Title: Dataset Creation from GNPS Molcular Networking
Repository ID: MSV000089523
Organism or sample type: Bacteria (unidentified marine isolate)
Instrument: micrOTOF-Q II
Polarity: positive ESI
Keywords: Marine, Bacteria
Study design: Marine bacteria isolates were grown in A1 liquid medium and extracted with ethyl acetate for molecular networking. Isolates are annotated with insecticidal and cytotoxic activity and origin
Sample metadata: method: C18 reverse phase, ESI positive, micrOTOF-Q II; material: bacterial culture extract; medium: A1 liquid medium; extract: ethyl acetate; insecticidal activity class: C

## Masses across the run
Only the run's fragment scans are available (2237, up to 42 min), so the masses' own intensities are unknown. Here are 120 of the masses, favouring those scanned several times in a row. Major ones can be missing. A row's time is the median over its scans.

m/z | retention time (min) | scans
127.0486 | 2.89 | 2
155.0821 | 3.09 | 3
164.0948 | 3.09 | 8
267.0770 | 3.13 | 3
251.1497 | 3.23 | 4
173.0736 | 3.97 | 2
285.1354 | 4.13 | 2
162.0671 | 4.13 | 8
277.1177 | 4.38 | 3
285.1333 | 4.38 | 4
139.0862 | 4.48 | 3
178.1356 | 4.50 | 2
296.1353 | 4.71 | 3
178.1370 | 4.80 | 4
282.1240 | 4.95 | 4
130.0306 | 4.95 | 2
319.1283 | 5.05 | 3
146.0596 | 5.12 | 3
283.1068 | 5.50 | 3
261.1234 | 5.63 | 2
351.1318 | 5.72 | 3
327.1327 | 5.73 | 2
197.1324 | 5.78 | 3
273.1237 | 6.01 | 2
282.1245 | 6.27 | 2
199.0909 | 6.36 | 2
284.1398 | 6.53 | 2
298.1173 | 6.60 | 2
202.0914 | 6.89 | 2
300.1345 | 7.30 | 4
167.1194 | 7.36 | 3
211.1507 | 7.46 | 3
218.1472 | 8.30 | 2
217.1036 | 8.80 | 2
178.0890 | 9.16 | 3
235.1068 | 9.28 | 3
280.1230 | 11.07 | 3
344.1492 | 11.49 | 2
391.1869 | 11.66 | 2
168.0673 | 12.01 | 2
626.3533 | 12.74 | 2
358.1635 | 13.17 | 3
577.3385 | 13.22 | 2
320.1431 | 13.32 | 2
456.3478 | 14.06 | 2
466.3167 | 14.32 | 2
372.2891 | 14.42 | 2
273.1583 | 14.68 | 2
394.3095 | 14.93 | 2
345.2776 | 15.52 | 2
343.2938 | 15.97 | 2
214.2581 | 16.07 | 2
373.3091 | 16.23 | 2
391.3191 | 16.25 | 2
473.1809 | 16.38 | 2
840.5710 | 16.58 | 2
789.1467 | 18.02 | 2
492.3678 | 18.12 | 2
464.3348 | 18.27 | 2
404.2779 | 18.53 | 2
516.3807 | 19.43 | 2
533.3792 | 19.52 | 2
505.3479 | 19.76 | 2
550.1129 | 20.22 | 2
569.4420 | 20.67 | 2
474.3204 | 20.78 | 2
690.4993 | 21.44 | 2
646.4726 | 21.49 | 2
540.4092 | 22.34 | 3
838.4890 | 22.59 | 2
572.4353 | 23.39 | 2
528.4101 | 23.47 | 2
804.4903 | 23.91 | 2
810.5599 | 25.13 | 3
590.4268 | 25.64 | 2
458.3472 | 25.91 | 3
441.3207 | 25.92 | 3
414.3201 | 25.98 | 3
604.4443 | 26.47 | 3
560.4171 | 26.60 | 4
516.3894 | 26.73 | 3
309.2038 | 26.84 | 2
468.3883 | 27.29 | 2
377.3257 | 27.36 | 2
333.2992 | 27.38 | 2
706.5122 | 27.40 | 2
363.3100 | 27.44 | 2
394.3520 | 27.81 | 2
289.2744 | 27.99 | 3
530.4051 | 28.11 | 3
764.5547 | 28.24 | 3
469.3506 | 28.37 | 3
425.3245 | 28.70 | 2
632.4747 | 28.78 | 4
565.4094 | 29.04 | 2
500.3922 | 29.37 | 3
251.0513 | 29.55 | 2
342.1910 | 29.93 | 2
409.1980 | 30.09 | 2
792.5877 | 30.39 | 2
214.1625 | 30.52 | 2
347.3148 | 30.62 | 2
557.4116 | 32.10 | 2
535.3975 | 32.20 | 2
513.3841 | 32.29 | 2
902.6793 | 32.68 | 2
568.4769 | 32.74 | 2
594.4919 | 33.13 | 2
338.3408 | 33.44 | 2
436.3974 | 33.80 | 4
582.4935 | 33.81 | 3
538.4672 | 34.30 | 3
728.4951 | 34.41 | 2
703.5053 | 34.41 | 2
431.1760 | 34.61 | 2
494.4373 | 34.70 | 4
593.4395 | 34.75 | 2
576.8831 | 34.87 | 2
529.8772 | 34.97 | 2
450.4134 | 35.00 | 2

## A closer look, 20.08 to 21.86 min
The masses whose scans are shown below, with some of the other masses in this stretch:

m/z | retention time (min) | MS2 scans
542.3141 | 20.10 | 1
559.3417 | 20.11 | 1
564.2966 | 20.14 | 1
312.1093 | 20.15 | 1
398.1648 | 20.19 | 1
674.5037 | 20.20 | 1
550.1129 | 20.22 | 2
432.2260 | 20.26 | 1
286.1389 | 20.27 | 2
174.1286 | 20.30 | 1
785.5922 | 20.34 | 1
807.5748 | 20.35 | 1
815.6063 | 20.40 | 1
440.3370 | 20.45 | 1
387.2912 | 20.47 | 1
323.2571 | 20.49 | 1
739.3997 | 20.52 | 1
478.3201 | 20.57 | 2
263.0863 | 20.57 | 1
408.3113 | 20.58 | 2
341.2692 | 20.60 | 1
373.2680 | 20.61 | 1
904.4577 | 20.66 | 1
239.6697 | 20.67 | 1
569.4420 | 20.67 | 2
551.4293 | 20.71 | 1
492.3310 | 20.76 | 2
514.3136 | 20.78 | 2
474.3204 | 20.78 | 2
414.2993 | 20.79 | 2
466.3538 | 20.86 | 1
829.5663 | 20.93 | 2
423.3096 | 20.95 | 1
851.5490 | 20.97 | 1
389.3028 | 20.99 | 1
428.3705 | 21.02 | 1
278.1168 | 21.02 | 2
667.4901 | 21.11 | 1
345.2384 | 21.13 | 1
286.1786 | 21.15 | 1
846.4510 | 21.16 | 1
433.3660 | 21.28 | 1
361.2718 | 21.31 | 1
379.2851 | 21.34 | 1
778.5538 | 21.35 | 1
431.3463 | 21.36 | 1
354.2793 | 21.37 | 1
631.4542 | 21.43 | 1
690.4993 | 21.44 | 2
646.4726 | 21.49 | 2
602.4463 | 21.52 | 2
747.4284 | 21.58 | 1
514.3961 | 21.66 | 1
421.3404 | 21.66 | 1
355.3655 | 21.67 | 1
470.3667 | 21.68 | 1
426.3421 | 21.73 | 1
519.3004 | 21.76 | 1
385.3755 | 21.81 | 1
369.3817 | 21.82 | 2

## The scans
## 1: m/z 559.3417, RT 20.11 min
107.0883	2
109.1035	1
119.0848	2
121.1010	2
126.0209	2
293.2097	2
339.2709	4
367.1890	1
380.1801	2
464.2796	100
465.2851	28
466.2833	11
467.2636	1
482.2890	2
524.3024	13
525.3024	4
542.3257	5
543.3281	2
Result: Tentatively CC(=O)OC1CCC2(C)C(C1)CC(O)C1C2CCC2(C)C(C(C)CCC(=O)NCCS(=O)(=O)O)CCC12 or a related isomer (C28H47NO7S, [M+NH4]+). Estimated probability 0.50. Likely class: Steroids and steroid derivatives.
Ranked candidates for C28H47NO7S [M+NH4]+: CC(=O)OC1CCC2(C)C(C1)CC(O)C1C2CCC2(C)C(C(C)CCC(=O)NCCS(=O)(=O)O)CCC12 39% | CC(=O)OC1CCC2(C)C(CCC3C2CC(O)C2(C)C(C(C)CCC(=O)NCCS(=O)(=O)O)CCC32)C1 (in silico) 5% | none of these 56%
Peak formulas, by exact mass: m/z 525.3024 C27H45N2O6S+ | m/z 524.3024 C28H46NO6S+ | m/z 464.2796 C26H42NO4S+

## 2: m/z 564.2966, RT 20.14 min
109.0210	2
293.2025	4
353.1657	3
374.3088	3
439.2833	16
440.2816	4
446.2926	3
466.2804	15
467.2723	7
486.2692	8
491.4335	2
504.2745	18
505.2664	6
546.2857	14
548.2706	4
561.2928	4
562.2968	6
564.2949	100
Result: Appears at about the same time as scan 1, and together they fit one molecule, C28H47NO7S, as [M+NH4]+ there and [M+Na]+ here. That would make the ion C28H47NNaO7S+.
Peak formulas, by exact mass: m/z 564.2949 precursor | m/z 546.2857 C28H45NNaO6S+ | m/z 486.2692 C28H40NO4S+ | m/z 374.3088 C21H44NO2S+

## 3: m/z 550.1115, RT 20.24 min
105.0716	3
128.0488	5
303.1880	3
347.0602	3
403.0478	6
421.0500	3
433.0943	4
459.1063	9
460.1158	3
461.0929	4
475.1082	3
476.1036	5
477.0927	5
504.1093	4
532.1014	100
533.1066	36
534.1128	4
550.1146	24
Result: Neutral losses: H2O to 532.1014. Candidate ion formulas, none certain: C26H20N3O11+, score 0.48.

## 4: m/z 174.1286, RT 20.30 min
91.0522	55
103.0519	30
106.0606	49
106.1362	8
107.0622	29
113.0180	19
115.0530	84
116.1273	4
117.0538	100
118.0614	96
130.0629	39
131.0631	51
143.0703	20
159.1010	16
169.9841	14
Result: Best ion formula, uncertain: C12H16N+. Some main peaks are unassigned, so the spectrum may be mixed.

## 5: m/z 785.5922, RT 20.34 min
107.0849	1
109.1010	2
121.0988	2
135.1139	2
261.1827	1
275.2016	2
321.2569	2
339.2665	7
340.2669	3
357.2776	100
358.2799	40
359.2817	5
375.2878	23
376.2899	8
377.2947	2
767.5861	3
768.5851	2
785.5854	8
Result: The ion is C48H81O8+. Estimated probability 1.00. Likely class: Steroids and steroid derivatives.
Peak formulas, by exact mass: m/z 785.5854 precursor | m/z 375.2878 C24H39O3+ | m/z 357.2776 C24H37O2+ | m/z 339.2665 C24H35O+

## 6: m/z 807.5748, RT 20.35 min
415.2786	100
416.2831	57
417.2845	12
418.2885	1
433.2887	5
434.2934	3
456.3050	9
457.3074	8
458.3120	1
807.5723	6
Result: The ion is C48H80NaO8+. Estimated probability 0.97. Likely class: Steroids and steroid derivatives.

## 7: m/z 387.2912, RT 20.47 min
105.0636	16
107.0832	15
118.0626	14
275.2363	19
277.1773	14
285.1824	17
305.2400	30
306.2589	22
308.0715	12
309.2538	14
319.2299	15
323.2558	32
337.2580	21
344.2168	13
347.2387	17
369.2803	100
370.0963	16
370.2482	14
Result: Neutral losses: H2O to 369.2803, C5H8 to 319.2299. Low-mass fragments fit 105.0636 C3H9N2O2+.

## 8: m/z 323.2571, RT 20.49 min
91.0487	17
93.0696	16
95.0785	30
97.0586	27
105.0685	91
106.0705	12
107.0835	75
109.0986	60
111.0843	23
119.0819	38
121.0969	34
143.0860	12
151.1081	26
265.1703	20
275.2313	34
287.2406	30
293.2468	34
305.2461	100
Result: The ion is C20H35O3+. Some main peaks are unassigned, so the spectrum may be mixed.

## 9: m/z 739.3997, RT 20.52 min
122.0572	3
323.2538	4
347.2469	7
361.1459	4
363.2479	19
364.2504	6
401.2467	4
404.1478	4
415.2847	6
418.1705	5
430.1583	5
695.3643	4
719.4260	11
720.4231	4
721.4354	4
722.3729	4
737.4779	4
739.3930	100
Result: Neutral losses: NH3 to 722.3729.

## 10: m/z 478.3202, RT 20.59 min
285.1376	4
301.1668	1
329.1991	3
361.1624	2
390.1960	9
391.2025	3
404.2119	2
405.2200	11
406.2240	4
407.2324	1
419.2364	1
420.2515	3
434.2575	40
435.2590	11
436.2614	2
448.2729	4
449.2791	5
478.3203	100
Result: Tentatively CCN=C1C=CC(=C(c2ccc(N(CC)CC)cc2)c2ccc(N(CC)CC)cc2)c2ccccc21 (C33H39N3, [M+H]+). Estimated probability 0.57. Likely class: Benzene and substituted derivatives.
Ranked candidates: CCN=C1C=CC(=C(c2ccc(N(CC)CC)cc2)c2ccc(N(CC)CC)cc2)c2ccccc21 as [M+H]+ 57% | cascade blue, CCNc1cc(C(=C2C=CC(=[N+](CC)CC)C=C2)c2ccc(N(CC)CC)cc2)cc2ccccc12 as [M]+ 5% | CCN=C1C=C(c2ccc(N(CC)CC)cc2)C(=Cc2ccc(N(CC)CC)cc2)c2ccccc21 as [M+H]+ 5% | none of these 33%
Peak formulas, by exact mass: m/z 478.3203 precursor | m/z 448.2729 C31H34N3+ | m/z 434.2575 C30H32N3+ | m/z 329.1991 C23H25N2+ | m/z 285.1376 C20H17N2+

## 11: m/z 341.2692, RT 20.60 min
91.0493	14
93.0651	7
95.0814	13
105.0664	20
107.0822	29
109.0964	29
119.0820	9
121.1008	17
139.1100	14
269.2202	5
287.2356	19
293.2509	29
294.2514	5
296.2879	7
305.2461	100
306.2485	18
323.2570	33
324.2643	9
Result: Likely formula C20H36O4 ([M+H]+, ion C20H37O4+). Estimated probability 0.80.
Peak formulas, by exact mass: m/z 323.2570 C20H35O3+ | m/z 305.2461 C20H33O2+ | m/z 287.2356 C20H31O+ | m/z 139.1100 C9H15O+ | m/z 121.1008 C9H13+

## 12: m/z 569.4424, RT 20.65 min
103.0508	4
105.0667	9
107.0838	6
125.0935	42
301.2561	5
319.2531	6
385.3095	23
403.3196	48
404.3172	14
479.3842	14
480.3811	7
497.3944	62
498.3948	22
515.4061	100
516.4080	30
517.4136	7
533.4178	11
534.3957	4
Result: Likely formula C33H60O7 ([M+H]+, ion C33H61O7+). Estimated probability 0.70.
Ranked candidates for C33H60O7 [M+H]+: CCCC(C)C=C(C)C(O)C(C)C=CCCC(O)C(C)C(O)C(C)C(O)C(C)C1OC(C(C)C(=O)O)CCC1C 15% | none of these 85%
Peak formulas, by exact mass: m/z 533.4178 C33H57O5+ | m/z 515.4061 C33H55O4+ | m/z 497.3944 C33H53O3+ | m/z 479.3842 C33H51O2+ | m/z 107.0838 C8H11+

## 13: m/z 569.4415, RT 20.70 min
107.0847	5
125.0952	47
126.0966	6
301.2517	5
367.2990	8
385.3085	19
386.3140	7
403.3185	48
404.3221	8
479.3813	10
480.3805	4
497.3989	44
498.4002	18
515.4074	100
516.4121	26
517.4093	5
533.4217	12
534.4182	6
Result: Likely formula C33H60O7 ([M+H]+, ion C33H61O7+). Estimated probability 0.70.
Ranked candidates for C33H60O7 [M+H]+: CCCC(C)C=C(C)C(O)C(C)C=CCCC(O)C(C)C(O)C(C)C(O)C(C)C1OC(C(C)C(=O)O)CCC1C 15% | none of these 85%
Peak formulas, by exact mass: m/z 533.4217 C33H57O5+ | m/z 515.4074 C33H55O4+ | m/z 497.3989 C33H53O3+ | m/z 479.3813 C33H51O2+ | m/z 301.2517 C21H33O+ | m/z 125.0952 C8H13O+ | m/z 107.0847 C8H11+

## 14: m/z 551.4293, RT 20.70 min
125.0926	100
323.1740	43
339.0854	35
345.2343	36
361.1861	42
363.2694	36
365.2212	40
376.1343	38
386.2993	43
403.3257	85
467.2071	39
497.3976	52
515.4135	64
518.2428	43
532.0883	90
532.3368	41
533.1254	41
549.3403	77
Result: Best ion formula, uncertain: C33H59O6+. Another ion of the same compound would help confirm this. Some main peaks are unassigned, so the spectrum may be mixed.

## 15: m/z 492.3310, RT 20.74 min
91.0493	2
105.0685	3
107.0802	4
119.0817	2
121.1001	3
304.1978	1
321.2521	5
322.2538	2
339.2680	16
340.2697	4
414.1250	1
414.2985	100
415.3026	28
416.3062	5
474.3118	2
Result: Likely formula C28H45NO6 ([M+H]+, ion C28H46NO6+). Estimated probability 0.99. Likely class: Steroids and steroid derivatives.
Ranked candidates for C28H45NO6 [M+H]+: CC(=O)OC1CCC2(C)C(CCC3C2CC(O)C2(C)C(C(C)CCC(=O)NCC(=O)O)CCC32)C1 (in silico) 9% | CC(=O)OC1CCC2(C)C(C1)CC(O)C1C2CCC2(C)C(C(C)CCC(=O)NCC(=O)O)CCC12 (in silico) 3% | none of these 88%
Peak formulas, by exact mass: m/z 414.2985 C26H40NO3+ | m/z 339.2680 C24H35O+

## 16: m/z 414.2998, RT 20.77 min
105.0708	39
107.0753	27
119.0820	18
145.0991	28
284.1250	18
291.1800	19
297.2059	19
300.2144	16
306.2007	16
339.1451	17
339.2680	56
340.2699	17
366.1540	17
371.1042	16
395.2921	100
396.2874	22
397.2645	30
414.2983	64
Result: Neutral losses: H2O to 396.2874, C2H5NO2 to 339.2680.

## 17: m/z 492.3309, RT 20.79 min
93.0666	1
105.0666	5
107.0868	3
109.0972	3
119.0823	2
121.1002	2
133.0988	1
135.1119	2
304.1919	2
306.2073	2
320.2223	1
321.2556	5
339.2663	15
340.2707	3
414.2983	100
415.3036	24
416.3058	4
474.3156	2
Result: Likely formula C28H45NO6 ([M+H]+, ion C28H46NO6+). Estimated probability 0.99. Likely class: Steroids and steroid derivatives.
Ranked candidates for C28H45NO6 [M+H]+: CC(=O)OC1CCC2(C)C(CCC3C2CC(O)C2(C)C(C(C)CCC(=O)NCC(=O)O)CCC32)C1 (in silico) 9% | CC(=O)OC1CCC2(C)C(C1)CC(O)C1C2CCC2(C)C(C(C)CCC(=O)NCC(=O)O)CCC12 (in silico) 3% | none of these 88%
Peak formulas, by exact mass: m/z 414.2983 C26H40NO3+ | m/z 339.2663 C24H35O+

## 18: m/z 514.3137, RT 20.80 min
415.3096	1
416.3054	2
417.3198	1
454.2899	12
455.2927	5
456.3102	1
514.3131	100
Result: Elutes with scan 15, and together they fit one molecule, C28H45NO6, as [M+H]+ there and [M+Na]+ here. The ion is then C28H45NNaO6+.
Peak formulas, by exact mass: m/z 514.3131 precursor | m/z 454.2899 C26H41NNaO4+

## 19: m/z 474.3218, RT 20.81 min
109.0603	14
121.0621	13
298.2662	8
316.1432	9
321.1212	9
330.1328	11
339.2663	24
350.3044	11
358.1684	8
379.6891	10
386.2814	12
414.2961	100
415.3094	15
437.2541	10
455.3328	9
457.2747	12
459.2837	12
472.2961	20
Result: The ion is C28H44NO5+. Another ion of the same compound would help confirm this. Estimated probability 0.96.
Peak formulas, by exact mass: m/z 414.2961 C26H40NO3+ | m/z 350.3044 C22H40NO2+ | m/z 339.2663 C24H35O+

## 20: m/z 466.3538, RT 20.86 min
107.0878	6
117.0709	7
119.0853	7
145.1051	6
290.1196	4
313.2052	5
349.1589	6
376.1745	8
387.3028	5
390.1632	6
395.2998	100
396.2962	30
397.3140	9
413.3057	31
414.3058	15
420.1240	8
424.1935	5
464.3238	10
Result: The ion is C27H48NO5+. Estimated probability 0.91. Likely class: Steroids and steroid derivatives.
Peak formulas, by exact mass: m/z 413.3057 C27H41O3+ | m/z 119.0853 C9H11+ | m/z 117.0709 C9H9+

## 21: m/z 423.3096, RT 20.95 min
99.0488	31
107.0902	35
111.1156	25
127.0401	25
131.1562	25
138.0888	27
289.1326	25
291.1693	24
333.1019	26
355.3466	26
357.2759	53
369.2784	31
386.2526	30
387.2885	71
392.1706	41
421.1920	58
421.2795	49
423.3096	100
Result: Best ion formula, uncertain: C25H43O5+. Some main peaks are unassigned, so the spectrum may be mixed.

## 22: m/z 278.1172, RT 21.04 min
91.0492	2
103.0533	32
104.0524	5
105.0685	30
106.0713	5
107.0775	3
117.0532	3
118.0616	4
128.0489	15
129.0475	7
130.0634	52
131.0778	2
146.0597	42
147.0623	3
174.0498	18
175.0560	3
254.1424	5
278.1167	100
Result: Best ion formula, uncertain: C18H16NO2+. Estimated probability 0.53.
Peak formulas, by exact mass: m/z 278.1167 precursor | m/z 146.0597 C9H8NO+ | m/z 130.0634 C9H8N+ | m/z 128.0489 C9H6N+ | m/z 105.0685 C8H9+ | m/z 103.0533 C8H7+

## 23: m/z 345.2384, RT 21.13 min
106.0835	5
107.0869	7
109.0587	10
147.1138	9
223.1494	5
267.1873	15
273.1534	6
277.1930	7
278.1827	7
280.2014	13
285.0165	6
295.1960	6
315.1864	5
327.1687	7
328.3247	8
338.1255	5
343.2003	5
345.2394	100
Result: Neutral losses: C6H6 to 267.1873. Low-mass fragments fit 107.0869 C8H11+. Candidate ion formulas, none certain: C17H33N2O5+, score 0.12.

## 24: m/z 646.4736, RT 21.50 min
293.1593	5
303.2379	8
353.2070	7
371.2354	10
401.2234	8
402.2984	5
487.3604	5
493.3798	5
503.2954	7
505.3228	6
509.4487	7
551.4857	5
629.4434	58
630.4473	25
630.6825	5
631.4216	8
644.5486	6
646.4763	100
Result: Neutral losses: NH3 to 629.4434.

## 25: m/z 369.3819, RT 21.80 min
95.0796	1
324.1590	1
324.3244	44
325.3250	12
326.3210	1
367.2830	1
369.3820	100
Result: Likely Stearamidopropyl dimethylamine, CCCCCCCCCCCCCCCCCC(=O)NCCCN(C)C or a close isomer (C23H48N2O, [M+H]+). Estimated probability 0.80. Likely class: Fatty Acyls.
Peak formulas, by exact mass: m/z 369.3820 precursor | m/z 324.3244 C21H42NO+

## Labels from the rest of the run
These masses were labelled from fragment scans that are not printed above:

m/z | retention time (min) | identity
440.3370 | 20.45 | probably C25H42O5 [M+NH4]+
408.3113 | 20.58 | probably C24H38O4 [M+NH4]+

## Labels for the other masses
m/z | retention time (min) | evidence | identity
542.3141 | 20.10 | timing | probably [M+H]+ of the molecule that gives 559.3417 (C28H47NO7S)
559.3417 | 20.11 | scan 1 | tentatively CC(=O)OC1CCC2(C)C(C1)CC(O)C1C2CCC2(C)C(C(C)CCC(=O)NCCS(=O)(=O)O)CCC12 or an isomer, C28H47NO7S [M+NH4]+
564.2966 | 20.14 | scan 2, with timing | probably [M+Na]+ of the molecule that gives 559.3417 (C28H47NO7S)
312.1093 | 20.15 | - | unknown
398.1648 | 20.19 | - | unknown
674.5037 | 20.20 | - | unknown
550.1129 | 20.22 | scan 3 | unknown
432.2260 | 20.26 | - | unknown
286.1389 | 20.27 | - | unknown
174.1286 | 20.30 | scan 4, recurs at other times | tentatively C12H16N+ (the spectrum may be mixed) (perhaps background, or a peak's tail)
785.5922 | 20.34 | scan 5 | C48H81O8+
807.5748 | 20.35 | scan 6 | C48H80NaO8+
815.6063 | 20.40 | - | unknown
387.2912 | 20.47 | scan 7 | unknown
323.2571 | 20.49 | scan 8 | probably C20H35O3+ (the spectrum may be mixed)
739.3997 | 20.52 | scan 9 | unknown
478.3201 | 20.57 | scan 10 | tentatively CCN=C1C=CC(=C(c2ccc(N(CC)CC)cc2)c2ccc(N(CC)CC)cc2)c2ccccc21, C33H39N3 [M+H]+, usually a lab contaminant
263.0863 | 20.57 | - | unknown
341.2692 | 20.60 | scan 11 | probably C20H36O4 [M+H]+
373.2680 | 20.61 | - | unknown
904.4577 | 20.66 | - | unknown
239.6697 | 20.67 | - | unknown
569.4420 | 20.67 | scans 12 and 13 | probably C33H60O7 [M+H]+
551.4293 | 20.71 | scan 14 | tentatively C33H59O6+ (the spectrum may be mixed)
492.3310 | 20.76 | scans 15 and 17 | probably C28H45NO6 [M+H]+
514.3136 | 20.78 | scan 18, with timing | probably [M+Na]+ of the molecule that gives 492.3310 (C28H45NO6)
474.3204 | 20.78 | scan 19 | probably C28H44NO5+
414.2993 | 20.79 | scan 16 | unknown
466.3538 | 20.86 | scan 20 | C27H48NO5+
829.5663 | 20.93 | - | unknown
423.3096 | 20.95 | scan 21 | tentatively C25H43O5+ (the spectrum may be mixed)
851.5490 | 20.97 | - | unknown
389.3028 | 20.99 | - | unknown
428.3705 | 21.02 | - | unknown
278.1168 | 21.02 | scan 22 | tentatively C18H16NO2+
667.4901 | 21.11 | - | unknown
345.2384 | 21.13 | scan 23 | unknown
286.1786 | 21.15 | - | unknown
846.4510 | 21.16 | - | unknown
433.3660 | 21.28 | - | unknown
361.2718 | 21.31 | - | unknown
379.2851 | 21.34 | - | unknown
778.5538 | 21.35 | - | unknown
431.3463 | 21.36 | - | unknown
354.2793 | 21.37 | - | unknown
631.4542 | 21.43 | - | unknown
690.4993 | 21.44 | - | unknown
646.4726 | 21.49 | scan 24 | unknown
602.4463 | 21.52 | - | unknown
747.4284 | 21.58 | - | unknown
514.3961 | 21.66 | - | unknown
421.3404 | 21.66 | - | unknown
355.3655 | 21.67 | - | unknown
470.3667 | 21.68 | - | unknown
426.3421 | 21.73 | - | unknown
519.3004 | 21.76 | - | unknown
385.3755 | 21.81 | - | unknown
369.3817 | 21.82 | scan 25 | likely Stearamidopropyl dimethylamine or an isomer, C23H48N2O [M+H]+, usually a lab contaminant

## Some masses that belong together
- At 20.11 min, 3 masses probably come from one molecule, tentatively CC(=O)OC1CCC2(C)C(C1)CC(O)C1C2CCC2(C)C(C(C)CCC(=O)NCCS(=O)(=O)O)CCC12 or an isomer (C28H47NO7S): 559.3417 [M+NH4]+, 542.3141 [M+H]+ and 564.2966 [M+Na]+.
- At 20.76 min, 2 masses probably come from one molecule, C28H45NO6: 492.3310 [M+H]+ and 514.3136 [M+Na]+.